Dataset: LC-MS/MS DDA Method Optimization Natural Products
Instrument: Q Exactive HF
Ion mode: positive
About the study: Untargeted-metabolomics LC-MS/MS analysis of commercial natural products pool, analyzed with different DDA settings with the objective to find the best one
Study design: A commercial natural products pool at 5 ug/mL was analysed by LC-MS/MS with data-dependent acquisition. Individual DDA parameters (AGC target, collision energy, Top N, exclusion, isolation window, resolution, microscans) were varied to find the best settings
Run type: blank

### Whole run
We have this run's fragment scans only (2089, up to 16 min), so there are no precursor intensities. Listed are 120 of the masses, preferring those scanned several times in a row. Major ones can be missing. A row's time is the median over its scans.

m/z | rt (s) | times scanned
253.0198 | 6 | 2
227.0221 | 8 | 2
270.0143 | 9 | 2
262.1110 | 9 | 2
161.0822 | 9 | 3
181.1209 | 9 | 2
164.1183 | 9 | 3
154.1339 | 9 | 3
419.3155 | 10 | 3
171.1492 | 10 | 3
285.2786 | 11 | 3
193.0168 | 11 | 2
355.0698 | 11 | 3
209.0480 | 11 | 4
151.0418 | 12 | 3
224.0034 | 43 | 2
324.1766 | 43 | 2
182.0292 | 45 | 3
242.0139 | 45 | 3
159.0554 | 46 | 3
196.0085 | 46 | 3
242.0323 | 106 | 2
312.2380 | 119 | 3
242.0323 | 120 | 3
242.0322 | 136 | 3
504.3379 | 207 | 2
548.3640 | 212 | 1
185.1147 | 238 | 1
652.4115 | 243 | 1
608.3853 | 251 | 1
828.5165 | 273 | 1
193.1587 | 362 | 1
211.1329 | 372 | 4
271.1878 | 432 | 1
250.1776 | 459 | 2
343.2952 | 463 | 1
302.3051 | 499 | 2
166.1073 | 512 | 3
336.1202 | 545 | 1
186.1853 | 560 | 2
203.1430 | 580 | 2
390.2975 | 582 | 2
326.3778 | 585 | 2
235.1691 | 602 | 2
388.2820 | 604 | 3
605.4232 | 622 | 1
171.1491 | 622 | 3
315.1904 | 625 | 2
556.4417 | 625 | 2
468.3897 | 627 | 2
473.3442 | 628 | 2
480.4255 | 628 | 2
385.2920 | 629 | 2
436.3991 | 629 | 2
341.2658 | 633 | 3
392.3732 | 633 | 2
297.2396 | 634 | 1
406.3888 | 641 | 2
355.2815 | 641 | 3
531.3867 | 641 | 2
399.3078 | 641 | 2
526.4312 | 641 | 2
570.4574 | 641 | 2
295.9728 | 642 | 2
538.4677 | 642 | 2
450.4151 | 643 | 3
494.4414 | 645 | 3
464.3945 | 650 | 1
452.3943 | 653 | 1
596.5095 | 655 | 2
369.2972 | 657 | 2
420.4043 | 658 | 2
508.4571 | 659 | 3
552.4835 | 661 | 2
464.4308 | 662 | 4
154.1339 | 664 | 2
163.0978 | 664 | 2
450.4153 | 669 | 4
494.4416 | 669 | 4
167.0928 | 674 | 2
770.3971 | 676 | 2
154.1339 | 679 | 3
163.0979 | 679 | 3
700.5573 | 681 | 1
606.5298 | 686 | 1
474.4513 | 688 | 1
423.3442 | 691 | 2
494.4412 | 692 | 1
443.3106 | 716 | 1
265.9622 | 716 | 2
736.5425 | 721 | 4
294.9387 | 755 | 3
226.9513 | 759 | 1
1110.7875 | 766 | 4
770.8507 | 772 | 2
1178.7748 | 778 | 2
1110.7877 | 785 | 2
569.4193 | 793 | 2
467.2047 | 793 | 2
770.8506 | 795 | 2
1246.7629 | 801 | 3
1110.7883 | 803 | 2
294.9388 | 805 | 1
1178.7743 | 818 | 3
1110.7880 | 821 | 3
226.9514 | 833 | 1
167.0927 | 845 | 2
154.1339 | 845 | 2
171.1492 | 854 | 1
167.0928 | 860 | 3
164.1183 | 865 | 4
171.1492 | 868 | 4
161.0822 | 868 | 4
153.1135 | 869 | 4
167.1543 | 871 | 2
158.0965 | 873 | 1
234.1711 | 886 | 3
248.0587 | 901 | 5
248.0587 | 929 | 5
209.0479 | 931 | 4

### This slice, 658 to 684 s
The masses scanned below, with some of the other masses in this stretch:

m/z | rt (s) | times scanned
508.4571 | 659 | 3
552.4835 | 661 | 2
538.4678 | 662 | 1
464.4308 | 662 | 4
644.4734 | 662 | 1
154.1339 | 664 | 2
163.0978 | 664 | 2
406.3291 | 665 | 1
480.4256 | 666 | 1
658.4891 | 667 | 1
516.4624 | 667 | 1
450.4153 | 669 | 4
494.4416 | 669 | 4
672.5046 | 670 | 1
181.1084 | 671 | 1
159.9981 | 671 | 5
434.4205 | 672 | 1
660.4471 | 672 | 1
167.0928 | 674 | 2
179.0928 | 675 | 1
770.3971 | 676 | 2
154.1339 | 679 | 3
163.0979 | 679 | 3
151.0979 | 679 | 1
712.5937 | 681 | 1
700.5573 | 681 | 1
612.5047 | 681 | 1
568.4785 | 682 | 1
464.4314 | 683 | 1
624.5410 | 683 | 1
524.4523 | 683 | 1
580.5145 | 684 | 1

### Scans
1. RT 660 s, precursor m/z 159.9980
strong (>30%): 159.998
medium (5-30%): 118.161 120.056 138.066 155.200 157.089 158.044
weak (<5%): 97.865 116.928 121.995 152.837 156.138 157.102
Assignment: No confident match or formula.

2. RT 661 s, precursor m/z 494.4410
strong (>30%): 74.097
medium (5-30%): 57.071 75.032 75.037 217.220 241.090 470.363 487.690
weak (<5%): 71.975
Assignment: Tentative composition C27H60NO6+. A better scan would help confirm this. (p = 0.79).
Assigned peaks: 57.071: C4H9+

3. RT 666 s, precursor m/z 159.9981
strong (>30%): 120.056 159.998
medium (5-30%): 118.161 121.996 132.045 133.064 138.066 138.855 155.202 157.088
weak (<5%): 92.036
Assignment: No confident match or formula.

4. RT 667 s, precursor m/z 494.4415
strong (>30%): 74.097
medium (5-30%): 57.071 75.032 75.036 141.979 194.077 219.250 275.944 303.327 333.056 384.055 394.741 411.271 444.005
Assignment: Tentative composition C27H60NO6+. A better scan would help confirm this. (p = 0.79).
Assigned peaks: 57.071: C4H9+

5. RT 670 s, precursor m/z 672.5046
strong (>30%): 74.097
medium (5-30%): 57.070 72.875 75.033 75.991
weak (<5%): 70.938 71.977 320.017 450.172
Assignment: Ranked ion formulas (unconfirmed): C37H70NO9+ 0.27.

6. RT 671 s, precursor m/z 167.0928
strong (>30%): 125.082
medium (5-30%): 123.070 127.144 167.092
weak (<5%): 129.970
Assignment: Ion C7H11N4O+, likely [M+H]+ of C7H10N4O; structure open. (p = 0.84).
Assigned peaks: 125.082: C5H9N4+ (loss of C2H2O); 167.092: precursor
Structure candidates for C7H10N4O [M+H]+, most likely first: CC(=O)Nc1nnc(C)c(C)n1 (in silico) 0.07; N-(2-amino-6-methylpyrimidin-4-yl)acetamide, CC(=O)Nc1cc(C)nc(N)n1 0.04; not listed 0.89

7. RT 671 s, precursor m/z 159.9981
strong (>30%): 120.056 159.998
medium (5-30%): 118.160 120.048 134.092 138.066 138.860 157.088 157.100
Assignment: Not annotated.

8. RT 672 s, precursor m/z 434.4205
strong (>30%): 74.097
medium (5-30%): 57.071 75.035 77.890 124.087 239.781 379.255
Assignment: Unassigned.

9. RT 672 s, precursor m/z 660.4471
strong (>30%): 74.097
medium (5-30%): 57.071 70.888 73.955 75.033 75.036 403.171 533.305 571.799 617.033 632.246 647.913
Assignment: Tentative composition C38H62NO8+. (p = 0.78).
Assigned peaks: 57.071: C4H9+; 74.097: C4H12N+

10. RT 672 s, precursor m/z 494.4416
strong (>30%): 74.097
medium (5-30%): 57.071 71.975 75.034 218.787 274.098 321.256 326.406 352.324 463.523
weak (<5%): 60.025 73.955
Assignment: Tentative composition C27H60NO6+. A better scan would help confirm this. (p = 0.79).
Assigned peaks: 57.071: C4H9+

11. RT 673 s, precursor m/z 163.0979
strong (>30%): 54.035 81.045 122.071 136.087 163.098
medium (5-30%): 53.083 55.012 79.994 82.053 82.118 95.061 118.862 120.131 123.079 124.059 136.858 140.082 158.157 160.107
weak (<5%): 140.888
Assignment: Ion formula C8H11N4+; adduct and structure open. A better scan would help confirm this. (p = 0.98).
Assigned peaks: 54.035: C3H4N+; 81.045: C4H5N2+ (loss of C4H6N2); 95.061: C5H7N2+ (loss of C3H4N2); 122.071: C6H8N3+ (loss of C2H3N); 136.087: C7H10N3+ (loss of HCN); 163.098: precursor

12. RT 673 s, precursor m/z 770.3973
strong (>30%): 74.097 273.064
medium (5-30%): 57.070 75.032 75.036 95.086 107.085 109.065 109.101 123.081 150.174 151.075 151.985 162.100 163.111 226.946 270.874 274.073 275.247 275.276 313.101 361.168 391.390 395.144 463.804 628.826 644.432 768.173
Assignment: Not annotated.

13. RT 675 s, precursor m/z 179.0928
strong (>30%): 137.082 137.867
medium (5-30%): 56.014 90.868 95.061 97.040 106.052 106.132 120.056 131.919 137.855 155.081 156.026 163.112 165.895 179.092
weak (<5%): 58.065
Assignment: Tentative composition C8H11N4O+. (p = 0.64).
Assigned peaks: 56.014: C2H2NO+; 58.065: C3H8N+; 95.061: C5H7N2+ (loss of C3H4N2O); 97.040: C4H5N2O+ (loss of C4H6N2); 120.056: C6H6N3+ (loss of C2H5NO); 137.082: C6H9N4+ (loss of C2H2O); 179.092: precursor

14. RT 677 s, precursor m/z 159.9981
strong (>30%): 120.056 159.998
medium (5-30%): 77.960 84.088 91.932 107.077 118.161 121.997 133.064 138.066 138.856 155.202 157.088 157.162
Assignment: Not annotated.

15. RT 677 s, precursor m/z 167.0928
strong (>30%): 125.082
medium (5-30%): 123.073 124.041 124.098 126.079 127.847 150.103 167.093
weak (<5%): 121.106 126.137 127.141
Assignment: Ion C7H11N4O+, likely [M+H]+ of C7H10N4O; structure open. (p = 0.86).
Assigned peaks: 125.082: C5H9N4+ (loss of C2H2O); 167.093: precursor
Structure candidates for C7H10N4O [M+H]+, most likely first: CC(=O)Nc1nnc(C)c(C)n1 (in silico) 0.07; N-(2-amino-6-methylpyrimidin-4-yl)acetamide, CC(=O)Nc1cc(C)nc(N)n1 0.04; not listed 0.89

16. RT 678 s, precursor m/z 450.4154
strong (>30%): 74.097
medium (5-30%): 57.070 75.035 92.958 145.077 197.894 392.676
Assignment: Unassigned.

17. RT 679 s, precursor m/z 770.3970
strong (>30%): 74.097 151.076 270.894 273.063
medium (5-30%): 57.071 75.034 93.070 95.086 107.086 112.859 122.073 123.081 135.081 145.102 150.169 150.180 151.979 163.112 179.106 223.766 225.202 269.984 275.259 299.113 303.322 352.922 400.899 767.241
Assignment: Unassigned.

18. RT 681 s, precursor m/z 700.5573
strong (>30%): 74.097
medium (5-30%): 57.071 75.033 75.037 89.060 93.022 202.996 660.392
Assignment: Ion formula C36H78NO11+; adduct and structure open. (p = 0.96). Likely class: Organooxygen compounds. A better scan would help confirm this.
Assigned peaks: 57.071: C4H9+; 89.060: C4H9O2+

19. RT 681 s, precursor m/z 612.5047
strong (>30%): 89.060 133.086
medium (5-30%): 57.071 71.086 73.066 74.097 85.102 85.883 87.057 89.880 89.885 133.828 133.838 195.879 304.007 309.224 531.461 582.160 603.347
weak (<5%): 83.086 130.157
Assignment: [M+NH4]+ of C32H66O9; a weak lead is CCCCCCCCCCCCCCCCOCCOCCOCCOCCOCCOCCOCCOCCO or something close to it. (p = 0.52). Likely class: Organooxygen compounds.
Assigned peaks: 57.071: C4H9+; 71.086: C5H11+; 73.066: C4H9O+; 83.086: C6H11+; 85.102: C6H13+; 531.461: C31H63O6+

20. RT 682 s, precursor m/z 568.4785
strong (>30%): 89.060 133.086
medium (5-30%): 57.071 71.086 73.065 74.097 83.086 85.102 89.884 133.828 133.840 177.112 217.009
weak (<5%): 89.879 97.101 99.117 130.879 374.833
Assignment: [M+NH4]+ of C30H62O8; a weak lead is CCCCCCCCCCCCCCCCOCCOCCOCCOCCOCCOCCOCCO or something close to it. (p = 0.63). Likely class: Organooxygen compounds.
Assigned peaks: 57.071: C4H9+; 71.086: C5H11+; 73.065: C4H9O+; 83.086: C6H11+; 85.102: C6H13+; 97.101: C7H13+; 99.117: C7H15+

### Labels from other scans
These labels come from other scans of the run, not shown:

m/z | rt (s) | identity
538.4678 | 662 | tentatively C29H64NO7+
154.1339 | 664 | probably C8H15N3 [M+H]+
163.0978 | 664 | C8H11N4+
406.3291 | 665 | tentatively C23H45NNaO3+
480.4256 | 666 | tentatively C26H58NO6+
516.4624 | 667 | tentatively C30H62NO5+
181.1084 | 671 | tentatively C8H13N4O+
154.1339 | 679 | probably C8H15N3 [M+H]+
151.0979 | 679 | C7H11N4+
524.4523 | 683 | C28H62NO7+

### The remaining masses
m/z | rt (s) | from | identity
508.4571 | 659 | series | likely a PEG-type polymer or detergent, in a series 44.026 Da apart in neutral mass
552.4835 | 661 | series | likely a PEG-type polymer or detergent, in a series 44.026 Da apart in neutral mass
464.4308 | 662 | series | likely a PEG-type polymer or detergent, in a series 44.026 Da apart in neutral mass
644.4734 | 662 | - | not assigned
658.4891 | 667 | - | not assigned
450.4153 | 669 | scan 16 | not assigned
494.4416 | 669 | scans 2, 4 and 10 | tentatively C27H60NO6+
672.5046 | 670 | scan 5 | not assigned
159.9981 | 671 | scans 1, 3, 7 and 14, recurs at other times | not assigned (perhaps background, or a peak's tail)
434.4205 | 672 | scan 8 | not assigned
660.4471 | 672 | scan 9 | tentatively C38H62NO8+
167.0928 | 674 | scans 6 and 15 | probably C7H10N4O [M+H]+
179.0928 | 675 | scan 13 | tentatively C8H11N4O+
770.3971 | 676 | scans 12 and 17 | not assigned
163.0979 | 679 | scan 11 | probably C8H11N4+
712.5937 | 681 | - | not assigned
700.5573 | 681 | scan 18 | probably C36H78NO11+
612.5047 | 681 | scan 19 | tentatively CCCCCCCCCCCCCCCCOCCOCCOCCOCCOCCOCCOCCOCCO or an isomer, C32H66O9 [M+NH4]+, usually a lab contaminant
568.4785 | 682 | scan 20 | tentatively CCCCCCCCCCCCCCCCOCCOCCOCCOCCOCCOCCOCCO or an isomer, C30H62O8 [M+NH4]+, usually a lab contaminant
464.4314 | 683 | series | likely a PEG-type polymer or detergent, in a series 44.026 Da apart in neutral mass
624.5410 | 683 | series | likely a PEG-type polymer or detergent, in a series 44.026 Da apart in neutral mass
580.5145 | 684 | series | likely a PEG-type polymer or detergent, in a series 44.026 Da apart in neutral mass